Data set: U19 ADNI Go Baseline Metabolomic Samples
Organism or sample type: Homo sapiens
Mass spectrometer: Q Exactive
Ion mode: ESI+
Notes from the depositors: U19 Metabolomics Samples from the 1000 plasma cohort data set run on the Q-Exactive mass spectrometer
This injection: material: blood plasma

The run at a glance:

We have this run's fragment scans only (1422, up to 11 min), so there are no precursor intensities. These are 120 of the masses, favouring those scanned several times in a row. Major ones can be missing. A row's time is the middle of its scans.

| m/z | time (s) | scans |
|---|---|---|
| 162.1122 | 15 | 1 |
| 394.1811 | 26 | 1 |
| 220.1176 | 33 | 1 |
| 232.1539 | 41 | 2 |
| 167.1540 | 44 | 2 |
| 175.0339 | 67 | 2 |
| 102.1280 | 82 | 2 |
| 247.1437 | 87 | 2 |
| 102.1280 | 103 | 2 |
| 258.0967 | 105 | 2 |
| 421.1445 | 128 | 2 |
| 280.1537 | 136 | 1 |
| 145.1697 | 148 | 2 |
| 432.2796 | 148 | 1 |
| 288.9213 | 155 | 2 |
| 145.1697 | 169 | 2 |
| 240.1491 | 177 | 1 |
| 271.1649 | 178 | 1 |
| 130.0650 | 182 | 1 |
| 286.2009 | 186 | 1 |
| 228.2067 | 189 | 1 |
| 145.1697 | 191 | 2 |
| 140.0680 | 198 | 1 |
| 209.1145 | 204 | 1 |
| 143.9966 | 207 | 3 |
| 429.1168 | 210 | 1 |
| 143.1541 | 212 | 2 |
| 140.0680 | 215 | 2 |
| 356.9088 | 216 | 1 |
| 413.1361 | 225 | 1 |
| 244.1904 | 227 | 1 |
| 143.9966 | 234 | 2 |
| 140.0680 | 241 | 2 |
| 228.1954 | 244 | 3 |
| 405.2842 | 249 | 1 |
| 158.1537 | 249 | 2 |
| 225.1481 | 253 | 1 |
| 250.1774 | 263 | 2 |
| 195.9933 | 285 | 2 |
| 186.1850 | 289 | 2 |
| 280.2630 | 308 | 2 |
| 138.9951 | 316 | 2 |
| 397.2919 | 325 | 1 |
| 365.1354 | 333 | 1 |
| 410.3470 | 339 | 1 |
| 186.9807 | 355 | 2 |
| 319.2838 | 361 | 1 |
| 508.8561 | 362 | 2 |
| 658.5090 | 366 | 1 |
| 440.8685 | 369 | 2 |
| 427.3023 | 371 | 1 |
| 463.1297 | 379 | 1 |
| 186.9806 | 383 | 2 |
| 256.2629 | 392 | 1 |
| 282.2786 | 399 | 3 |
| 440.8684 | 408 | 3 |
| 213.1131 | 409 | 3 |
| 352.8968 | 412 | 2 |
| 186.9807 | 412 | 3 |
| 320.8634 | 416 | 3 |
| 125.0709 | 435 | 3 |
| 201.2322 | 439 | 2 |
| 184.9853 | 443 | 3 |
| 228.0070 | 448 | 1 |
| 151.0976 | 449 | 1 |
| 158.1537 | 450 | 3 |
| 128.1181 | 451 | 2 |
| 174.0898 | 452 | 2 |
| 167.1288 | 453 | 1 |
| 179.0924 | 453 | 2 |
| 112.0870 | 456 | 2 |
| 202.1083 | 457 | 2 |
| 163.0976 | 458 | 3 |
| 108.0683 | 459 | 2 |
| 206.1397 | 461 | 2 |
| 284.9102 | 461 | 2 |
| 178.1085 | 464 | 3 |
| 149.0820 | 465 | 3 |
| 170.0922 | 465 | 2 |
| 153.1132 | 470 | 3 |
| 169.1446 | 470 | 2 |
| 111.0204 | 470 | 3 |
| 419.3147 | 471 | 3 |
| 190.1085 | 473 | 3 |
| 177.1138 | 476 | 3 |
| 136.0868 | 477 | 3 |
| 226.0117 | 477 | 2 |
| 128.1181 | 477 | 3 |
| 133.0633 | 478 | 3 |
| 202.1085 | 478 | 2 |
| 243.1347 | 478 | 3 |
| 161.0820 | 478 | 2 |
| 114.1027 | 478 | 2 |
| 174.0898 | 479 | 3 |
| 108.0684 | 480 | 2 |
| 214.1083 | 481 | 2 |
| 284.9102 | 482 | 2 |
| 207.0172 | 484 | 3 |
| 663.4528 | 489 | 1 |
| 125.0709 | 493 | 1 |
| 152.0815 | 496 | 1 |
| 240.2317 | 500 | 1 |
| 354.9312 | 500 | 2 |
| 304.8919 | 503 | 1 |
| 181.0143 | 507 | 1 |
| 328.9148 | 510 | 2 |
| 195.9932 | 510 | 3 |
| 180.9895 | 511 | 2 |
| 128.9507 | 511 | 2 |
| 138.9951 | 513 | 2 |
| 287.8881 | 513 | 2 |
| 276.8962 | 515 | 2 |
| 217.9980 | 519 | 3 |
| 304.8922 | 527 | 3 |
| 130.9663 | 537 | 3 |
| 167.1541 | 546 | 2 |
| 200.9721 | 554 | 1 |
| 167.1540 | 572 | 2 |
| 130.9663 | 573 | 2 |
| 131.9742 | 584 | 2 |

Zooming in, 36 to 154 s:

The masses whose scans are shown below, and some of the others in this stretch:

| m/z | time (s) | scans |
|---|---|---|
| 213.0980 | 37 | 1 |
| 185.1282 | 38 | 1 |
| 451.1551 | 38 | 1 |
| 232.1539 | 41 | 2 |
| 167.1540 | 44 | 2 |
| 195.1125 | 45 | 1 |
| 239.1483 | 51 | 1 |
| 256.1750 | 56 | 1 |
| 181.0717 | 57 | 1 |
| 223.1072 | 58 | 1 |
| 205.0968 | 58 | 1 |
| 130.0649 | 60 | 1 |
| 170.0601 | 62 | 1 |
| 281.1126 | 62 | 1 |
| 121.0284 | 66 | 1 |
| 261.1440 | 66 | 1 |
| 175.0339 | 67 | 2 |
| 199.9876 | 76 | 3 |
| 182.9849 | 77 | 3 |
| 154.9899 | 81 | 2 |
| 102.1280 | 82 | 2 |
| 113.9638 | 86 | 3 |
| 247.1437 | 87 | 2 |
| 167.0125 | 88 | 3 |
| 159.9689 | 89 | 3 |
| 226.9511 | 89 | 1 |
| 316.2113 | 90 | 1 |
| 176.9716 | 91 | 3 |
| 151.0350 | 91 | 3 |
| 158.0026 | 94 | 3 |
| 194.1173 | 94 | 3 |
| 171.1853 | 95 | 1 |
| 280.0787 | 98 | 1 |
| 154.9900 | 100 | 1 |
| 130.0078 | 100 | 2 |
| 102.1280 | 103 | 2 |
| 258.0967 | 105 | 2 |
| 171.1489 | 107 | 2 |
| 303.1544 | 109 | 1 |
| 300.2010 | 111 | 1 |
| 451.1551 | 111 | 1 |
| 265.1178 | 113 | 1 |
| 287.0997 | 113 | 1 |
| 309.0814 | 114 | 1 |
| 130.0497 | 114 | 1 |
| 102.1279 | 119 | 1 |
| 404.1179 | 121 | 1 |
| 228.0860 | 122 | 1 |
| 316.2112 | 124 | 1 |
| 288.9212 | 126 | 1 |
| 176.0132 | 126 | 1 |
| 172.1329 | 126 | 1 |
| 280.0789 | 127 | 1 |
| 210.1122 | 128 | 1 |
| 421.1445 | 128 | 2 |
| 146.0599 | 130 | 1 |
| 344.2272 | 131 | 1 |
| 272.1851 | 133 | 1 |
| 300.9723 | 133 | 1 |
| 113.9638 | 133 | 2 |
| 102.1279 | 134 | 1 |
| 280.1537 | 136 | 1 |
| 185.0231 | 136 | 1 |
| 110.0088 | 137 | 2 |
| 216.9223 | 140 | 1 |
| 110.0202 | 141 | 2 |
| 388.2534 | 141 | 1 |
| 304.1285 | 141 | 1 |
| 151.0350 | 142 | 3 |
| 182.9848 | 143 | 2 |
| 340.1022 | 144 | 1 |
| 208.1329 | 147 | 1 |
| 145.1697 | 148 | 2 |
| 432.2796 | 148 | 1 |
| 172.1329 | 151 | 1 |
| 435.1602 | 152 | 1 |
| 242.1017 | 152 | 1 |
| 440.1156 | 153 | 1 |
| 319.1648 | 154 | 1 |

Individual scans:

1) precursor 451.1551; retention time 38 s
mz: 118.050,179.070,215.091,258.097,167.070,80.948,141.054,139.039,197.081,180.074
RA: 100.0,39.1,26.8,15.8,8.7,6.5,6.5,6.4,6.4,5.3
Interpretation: Ion C17H27N2O12+, likely [M+NH4]+ of C17H23NO12; structure open. Likely class: Organooxygen compounds.
Peak assignments:
- 258.097: C11H16NO6+
- 215.091: C10H15O5+
- 197.081: C10H13O4+
- 179.070: C10H11O3+
- 167.070: C9H11O3+
- 141.054: C7H9O3+
- 139.039: C7H7O3+
- 118.050: C4H8NO3+

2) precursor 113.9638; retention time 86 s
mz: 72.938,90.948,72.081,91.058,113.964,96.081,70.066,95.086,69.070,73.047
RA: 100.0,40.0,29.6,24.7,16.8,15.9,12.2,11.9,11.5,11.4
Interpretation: Reads as iron adduct ion (FeC2H4NO+).

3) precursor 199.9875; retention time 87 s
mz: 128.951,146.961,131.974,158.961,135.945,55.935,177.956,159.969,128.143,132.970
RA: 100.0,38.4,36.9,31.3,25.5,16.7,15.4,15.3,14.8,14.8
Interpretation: Likely inorganic or metal-containing ion.

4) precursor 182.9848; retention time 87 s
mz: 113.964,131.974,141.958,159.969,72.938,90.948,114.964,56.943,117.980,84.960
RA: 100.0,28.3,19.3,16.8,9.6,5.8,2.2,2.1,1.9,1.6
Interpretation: Likely inorganic or metal-containing ion.

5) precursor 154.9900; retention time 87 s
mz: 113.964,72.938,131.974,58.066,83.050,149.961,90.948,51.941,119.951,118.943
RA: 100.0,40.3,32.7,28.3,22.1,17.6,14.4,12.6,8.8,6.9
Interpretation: Likely inorganic or metal-containing ion.

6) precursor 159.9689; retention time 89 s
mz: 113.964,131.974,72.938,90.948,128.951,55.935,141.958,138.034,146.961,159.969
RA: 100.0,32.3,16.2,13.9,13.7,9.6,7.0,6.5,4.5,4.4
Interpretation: Likely inorganic or metal-containing ion.

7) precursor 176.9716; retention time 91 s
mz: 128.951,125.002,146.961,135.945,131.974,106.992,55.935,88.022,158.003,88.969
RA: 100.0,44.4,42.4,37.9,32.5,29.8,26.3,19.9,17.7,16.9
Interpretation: Likely inorganic or metal-containing ion.

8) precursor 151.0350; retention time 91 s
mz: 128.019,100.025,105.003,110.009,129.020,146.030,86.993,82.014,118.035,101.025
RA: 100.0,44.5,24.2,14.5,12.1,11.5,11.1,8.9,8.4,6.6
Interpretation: Reads as magnesium adduct ion (MgC5H7N2O2+).

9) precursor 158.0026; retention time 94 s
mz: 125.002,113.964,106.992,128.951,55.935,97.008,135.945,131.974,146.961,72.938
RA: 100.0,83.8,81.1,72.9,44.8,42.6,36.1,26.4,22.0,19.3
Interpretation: Reads as iron adduct ion (FeC5H10O2+). A better scan would help confirm this.

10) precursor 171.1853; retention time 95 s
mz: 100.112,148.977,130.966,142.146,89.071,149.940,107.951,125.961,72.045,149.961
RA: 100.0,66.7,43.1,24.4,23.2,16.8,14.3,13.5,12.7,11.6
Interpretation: Ion C10H23N2+, likely [M+H]+ of C10H22N2; structure open. Much of the strong signal is not assigned to this ion.

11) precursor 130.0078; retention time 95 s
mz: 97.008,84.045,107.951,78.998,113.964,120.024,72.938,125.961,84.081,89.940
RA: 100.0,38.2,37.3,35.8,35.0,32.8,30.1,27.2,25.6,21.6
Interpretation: No annotation.

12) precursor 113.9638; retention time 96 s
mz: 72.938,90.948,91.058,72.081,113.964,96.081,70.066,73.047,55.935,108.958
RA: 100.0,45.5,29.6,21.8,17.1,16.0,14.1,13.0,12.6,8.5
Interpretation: Reads as iron adduct ion (FeC2H4NO+).

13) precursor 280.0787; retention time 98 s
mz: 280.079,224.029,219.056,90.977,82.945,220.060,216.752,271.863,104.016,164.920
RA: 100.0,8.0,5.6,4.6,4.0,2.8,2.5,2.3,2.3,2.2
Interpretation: The ion is C11H15NNaO6+. This ion alone may not settle the call.

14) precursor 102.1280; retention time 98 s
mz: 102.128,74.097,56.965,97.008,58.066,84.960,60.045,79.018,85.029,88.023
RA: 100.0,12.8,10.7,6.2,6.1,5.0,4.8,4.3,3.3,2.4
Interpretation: Neutral losses: C2H4 to 74.097.

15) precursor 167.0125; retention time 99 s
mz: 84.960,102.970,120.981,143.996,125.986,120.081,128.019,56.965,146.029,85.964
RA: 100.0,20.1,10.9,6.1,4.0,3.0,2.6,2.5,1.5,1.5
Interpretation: Likely inorganic or metal-containing ion.

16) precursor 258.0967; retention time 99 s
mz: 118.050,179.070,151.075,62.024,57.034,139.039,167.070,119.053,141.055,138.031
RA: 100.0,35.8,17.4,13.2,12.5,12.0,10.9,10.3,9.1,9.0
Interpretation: Tentatively [2-hydroxy-3-(4-hydroxy-2-methoxyphenoxy)propyl] carbamate, COc1cc(O)ccc1OCC(O)COC(N)=O (C11H15NO6, [M+H]+).
Peak assignments:
- 179.070: C10H11O3+
- 167.070: C9H11O3+
- 151.075: C9H11O2+
- 141.055: C7H9O3+
- 139.039: C7H7O3+
- 118.050: C4H8NO3+
- 62.024: CH4NO2+
- 57.034: C3H5O+
Ranked candidates for C11H15NO6 [M+H]+:
- [2-hydroxy-3-(4-hydroxy-2-methoxyphenoxy)propyl] carbamate, COc1cc(O)ccc1OCC(O)COC(N)=O 0.54
- not listed 0.46

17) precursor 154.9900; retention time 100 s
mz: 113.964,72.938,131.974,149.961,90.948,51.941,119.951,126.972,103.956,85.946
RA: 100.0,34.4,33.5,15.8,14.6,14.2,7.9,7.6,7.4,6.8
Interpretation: Likely inorganic or metal-containing ion.

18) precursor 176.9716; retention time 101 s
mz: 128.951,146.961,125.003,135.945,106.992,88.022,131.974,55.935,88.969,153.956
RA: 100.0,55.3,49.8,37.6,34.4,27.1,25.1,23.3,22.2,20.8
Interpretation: Likely inorganic or metal-containing ion.

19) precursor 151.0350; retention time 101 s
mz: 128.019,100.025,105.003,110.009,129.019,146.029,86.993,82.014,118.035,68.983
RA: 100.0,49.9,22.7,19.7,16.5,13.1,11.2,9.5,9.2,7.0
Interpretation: Reads as magnesium adduct ion (MgC5H7N2O2+).

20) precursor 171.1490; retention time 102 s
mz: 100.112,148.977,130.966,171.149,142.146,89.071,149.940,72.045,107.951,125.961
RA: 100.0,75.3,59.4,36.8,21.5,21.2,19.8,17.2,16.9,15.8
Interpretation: Ion C9H19N2O+, likely [M+H]+ of C9H18N2O; structure open. Much of the strong signal is not assigned to this ion.

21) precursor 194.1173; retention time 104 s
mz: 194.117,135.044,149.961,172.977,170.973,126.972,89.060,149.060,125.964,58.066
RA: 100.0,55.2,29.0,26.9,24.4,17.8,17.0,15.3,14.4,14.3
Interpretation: The ion is C11H16NO2+. A better scan would help confirm this.

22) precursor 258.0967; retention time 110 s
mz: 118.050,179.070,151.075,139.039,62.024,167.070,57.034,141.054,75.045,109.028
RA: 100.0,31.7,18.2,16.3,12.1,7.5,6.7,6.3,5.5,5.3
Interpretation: The ion is C11H16NO6+.
Peak assignments:
- 179.070: C10H11O3+
- 167.070: C9H11O3+
- 151.075: C9H11O2+
- 141.054: C7H9O3+
- 139.039: C7H7O3+
- 118.050: C4H8NO3+
- 109.028: C6H5O2+
- 75.045: C3H7O2+
- 62.024: CH4NO2+
- 57.034: C3H5O+

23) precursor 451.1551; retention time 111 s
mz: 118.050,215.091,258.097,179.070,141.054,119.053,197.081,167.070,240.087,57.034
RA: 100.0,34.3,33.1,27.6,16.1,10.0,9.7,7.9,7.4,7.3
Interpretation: Ion C17H27N2O12+, likely [M+NH4]+ of C17H23NO12; structure open. Likely class: Organooxygen compounds.
Peak assignments:
- 258.097: C11H16NO6+
- 240.087: C11H14NO5+
- 215.091: C10H15O5+
- 197.081: C10H13O4+
- 179.070: C10H11O3+
- 167.070: C9H11O3+
- 141.054: C7H9O3+
- 118.050: C4H8NO3+
- 57.034: C3H5O+

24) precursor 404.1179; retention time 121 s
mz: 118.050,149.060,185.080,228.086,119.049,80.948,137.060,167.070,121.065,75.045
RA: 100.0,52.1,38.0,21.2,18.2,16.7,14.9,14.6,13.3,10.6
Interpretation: Best ion formula, uncertain: C16H22NO11+.
Peak assignments:
- 228.086: C10H14NO5+
- 185.080: C9H13O4+
- 167.070: C9H11O3+
- 149.060: C9H9O2+
- 137.060: C8H9O2+
- 121.065: C8H9O+
- 119.049: C8H7O+
- 118.050: C4H8NO3+
- 75.045: C3H7O2+
Ranked candidates for C16H21NO11 [M+H]+:
- NC(=O)OCC(O)COc1ccccc1OC1OC(C(=O)O)C(O)C(O)C1O 0.20
- not listed 0.80

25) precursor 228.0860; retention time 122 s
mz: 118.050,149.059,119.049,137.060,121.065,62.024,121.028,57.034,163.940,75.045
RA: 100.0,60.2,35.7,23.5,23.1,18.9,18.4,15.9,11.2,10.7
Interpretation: The ion is C10H14NO5+.
Peak assignments:
- 149.059: C9H9O2+
- 137.060: C8H9O2+
- 121.065: C8H9O+
- 121.028: C7H5O2+
- 119.049: C8H7O+
- 118.050: C4H8NO3+
- 75.045: C3H7O2+
- 62.024: CH4NO2+
- 57.034: C3H5O+

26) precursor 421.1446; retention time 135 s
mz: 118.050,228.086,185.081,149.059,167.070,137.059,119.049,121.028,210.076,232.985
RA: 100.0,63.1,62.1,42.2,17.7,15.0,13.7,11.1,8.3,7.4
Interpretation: Ion C16H25N2O11+, likely [M+NH4]+ of C16H21NO11; structure open. Likely class: Organooxygen compounds.
Peak assignments:
- 228.086: C10H14NO5+
- 210.076: C10H12NO4+
- 185.081: C9H13O4+
- 167.070: C9H11O3+
- 149.059: C9H9O2+
- 137.059: C8H9O2+
- 121.028: C7H5O2+
- 119.049: C8H7O+
- 118.050: C4H8NO3+
Ranked candidates for C16H21NO11 [M+NH4]+:
- NC(=O)OCC(O)COc1ccccc1OC1OC(C(=O)O)C(O)C(O)C1O 0.49
- NC(=O)OCC(COc1ccccc1O)OC1OC(C(=O)O)C(O)C(O)C1O (in silico) 0.04
- not listed 0.47

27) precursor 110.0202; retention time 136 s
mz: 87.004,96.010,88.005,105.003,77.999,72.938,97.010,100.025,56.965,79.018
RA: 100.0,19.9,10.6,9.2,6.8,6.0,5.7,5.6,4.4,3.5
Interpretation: Likely inorganic or metal-containing ion.

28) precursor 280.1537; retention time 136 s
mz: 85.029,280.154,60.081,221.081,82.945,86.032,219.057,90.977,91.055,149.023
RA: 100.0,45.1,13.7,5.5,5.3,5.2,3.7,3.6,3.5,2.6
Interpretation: The ion is C15H22NO4+. Likely class: Fatty Acyls.
Peak assignments:
- 280.154: C15H22NO4+ precursor
- 221.081: C12H13O4+
- 85.029: C4H5O2+
- 60.081: C3H10N+

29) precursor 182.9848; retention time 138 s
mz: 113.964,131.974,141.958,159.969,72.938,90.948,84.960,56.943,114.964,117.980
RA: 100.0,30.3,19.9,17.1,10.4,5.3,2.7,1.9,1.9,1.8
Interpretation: Likely inorganic or metal-containing ion.

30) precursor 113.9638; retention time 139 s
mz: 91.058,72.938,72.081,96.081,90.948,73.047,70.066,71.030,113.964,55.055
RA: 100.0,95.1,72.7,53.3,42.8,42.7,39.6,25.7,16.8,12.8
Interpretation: Reads as iron adduct ion (FeC2H4NO+). A better scan would help confirm this.

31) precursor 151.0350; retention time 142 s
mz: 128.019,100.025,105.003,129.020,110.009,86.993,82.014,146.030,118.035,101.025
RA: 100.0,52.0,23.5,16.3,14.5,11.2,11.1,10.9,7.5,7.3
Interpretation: Reads as magnesium adduct ion (MgC5H7N2O2+).

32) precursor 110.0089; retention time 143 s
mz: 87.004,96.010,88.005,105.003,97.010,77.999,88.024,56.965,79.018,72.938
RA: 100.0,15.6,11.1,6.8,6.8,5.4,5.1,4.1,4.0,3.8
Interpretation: Reads as magnesium adduct ion (MgC3H4NO2+).

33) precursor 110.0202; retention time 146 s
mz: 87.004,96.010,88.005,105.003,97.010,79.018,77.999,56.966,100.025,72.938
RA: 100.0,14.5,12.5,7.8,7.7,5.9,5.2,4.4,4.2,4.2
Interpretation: Likely inorganic or metal-containing ion.

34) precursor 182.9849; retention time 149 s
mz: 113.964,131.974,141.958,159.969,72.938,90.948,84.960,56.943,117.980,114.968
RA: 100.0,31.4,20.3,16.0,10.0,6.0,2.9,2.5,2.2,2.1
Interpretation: Likely inorganic or metal-containing ion.

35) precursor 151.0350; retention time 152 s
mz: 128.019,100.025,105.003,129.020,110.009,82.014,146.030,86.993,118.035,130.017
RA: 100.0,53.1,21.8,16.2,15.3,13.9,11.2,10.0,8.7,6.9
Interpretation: Reads as magnesium adduct ion (MgC5H7N2O2+).

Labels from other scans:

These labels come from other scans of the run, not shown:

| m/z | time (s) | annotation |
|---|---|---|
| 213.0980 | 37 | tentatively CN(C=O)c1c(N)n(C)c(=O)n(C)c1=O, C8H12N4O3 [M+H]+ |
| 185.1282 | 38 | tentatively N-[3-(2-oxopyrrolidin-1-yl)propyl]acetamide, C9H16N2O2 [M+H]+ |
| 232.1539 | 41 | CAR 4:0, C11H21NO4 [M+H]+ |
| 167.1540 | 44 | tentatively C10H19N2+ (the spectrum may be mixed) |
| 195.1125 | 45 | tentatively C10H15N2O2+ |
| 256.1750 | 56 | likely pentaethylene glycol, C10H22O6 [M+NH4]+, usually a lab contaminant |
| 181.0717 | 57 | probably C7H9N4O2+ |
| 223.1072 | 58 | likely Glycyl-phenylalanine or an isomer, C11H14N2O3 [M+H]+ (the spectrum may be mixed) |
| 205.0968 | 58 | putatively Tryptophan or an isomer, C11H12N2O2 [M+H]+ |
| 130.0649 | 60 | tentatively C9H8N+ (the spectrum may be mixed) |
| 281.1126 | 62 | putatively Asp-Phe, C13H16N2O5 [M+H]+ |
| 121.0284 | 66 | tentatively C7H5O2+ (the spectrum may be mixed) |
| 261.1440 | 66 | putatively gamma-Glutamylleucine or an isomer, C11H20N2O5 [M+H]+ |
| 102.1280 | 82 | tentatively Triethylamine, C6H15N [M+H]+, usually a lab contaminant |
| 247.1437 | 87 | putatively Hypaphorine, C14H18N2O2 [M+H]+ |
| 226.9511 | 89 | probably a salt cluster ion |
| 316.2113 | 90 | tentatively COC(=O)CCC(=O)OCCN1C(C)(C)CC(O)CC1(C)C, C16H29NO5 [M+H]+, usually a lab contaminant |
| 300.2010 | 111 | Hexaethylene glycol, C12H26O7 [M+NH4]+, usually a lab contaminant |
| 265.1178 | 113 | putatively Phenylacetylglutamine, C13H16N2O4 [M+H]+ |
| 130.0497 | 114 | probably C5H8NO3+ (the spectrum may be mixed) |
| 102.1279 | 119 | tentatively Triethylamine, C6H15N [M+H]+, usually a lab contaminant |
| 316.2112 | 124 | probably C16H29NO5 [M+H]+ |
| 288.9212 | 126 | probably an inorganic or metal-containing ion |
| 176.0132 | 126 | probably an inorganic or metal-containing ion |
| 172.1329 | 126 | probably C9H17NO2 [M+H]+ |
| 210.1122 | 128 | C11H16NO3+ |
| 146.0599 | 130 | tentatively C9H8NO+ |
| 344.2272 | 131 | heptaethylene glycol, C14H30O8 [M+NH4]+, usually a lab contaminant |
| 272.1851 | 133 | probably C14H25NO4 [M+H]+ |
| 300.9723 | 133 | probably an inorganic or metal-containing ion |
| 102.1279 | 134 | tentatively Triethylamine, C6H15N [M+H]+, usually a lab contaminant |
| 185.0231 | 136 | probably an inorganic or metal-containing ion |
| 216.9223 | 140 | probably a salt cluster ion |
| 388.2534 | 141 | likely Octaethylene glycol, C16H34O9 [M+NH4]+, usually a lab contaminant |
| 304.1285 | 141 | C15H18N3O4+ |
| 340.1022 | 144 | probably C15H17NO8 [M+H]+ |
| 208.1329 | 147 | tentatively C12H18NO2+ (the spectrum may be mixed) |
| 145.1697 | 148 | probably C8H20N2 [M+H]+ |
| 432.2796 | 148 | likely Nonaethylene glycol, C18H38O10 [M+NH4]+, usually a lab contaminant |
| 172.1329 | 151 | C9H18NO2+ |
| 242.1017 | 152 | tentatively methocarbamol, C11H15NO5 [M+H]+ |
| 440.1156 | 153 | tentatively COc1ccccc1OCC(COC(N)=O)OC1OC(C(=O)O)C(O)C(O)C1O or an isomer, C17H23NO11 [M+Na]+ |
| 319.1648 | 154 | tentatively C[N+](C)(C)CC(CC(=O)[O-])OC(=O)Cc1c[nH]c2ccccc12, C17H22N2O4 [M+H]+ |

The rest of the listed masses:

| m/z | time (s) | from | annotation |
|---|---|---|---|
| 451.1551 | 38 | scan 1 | probably C17H23NO12 [M+NH4]+ |
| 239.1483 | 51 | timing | probably [M+H]+ of the molecule that gives 256.1750 (likely pentaethylene glycol), usually a lab contaminant |
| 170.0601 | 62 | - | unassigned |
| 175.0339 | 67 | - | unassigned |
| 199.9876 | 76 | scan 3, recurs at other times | probably an inorganic or metal-containing ion (perhaps background, or a peak's tail) |
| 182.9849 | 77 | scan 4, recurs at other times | probably an inorganic or metal-containing ion (perhaps background, or a peak's tail) |
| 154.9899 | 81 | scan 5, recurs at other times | probably an inorganic or metal-containing ion (perhaps background, or a peak's tail) |
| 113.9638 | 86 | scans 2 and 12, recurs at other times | probably an iron adduct ion (perhaps background, or a peak's tail) |
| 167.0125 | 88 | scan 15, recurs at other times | probably an inorganic or metal-containing ion (perhaps background, or a peak's tail) |
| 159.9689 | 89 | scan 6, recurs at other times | probably an inorganic or metal-containing ion (perhaps background, or a peak's tail) |
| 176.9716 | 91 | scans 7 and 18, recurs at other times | probably an inorganic or metal-containing ion (perhaps background, or a peak's tail) |
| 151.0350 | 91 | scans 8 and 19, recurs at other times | probably a magnesium adduct ion (perhaps background, or a peak's tail) |
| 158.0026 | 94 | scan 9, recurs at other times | probably an iron adduct ion (perhaps background, or a peak's tail) |
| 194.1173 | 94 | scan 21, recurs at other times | probably C11H16NO2+ (perhaps background, or a peak's tail) |
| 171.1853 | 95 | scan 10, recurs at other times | probably C10H22N2 [M+H]+ (the spectrum may be mixed) (perhaps background, or a peak's tail) |
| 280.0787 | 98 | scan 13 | probably C11H15NNaO6+ |
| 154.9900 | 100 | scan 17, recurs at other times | probably an inorganic or metal-containing ion (perhaps background, or a peak's tail) |
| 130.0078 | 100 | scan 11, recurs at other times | unassigned (perhaps background, or a peak's tail) |
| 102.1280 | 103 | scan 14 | unassigned |
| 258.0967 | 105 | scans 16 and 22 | tentatively [2-hydroxy-3-(4-hydroxy-2-methoxyphenoxy)propyl] carbamate, C11H15NO6 [M+H]+ |
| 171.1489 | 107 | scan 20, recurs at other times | probably C9H18N2O [M+H]+ (the spectrum may be mixed) (perhaps background, or a peak's tail) |
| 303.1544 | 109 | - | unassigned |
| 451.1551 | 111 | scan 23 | probably C17H23NO12 [M+NH4]+ |
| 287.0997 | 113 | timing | probably [M+Na]+ of the molecule that gives 265.1178 (putatively Phenylacetylglutamine) |
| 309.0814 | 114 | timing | probably [M+2Na-H]+ of the molecule that gives 265.1178 (putatively Phenylacetylglutamine) |
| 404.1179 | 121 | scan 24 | tentatively C16H22NO11+ |
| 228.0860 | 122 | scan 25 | C10H14NO5+ |
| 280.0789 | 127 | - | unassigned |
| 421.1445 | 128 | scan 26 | probably C16H21NO11 [M+NH4]+ |
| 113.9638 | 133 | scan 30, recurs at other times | probably an iron adduct ion (perhaps background, or a peak's tail) |
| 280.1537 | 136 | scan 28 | C15H22NO4+ |
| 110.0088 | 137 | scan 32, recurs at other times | probably a magnesium adduct ion (perhaps background, or a peak's tail) |
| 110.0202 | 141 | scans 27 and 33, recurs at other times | probably an inorganic or metal-containing ion (perhaps background, or a peak's tail) |
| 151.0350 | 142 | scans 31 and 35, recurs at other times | probably a magnesium adduct ion (perhaps background, or a peak's tail) |
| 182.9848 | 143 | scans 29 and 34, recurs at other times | probably an inorganic or metal-containing ion (perhaps background, or a peak's tail) |
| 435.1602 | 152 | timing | probably [M+NH4]+ of the molecule that gives 440.1156 (C17H23NO11) |

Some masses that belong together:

- At 56 s, 2 masses probably come from one molecule, likely pentaethylene glycol (C10H22O6), usually a lab contaminant: 256.1750 [M+NH4]+ and 239.1483 [M+H]+.
- At 113 s, 3 masses probably come from one molecule, putatively Phenylacetylglutamine (C13H16N2O4): 265.1178 [M+H]+, 287.0997 [M+Na]+ and 309.0814 [M+2Na-H]+.
- At 153 s, 2 masses probably come from one molecule, tentatively COc1ccccc1OCC(COC(N)=O)OC1OC(C(=O)O)C(O)C(O)C1O or an isomer (C17H23NO11): 440.1156 [M+Na]+ and 435.1602 [M+NH4]+.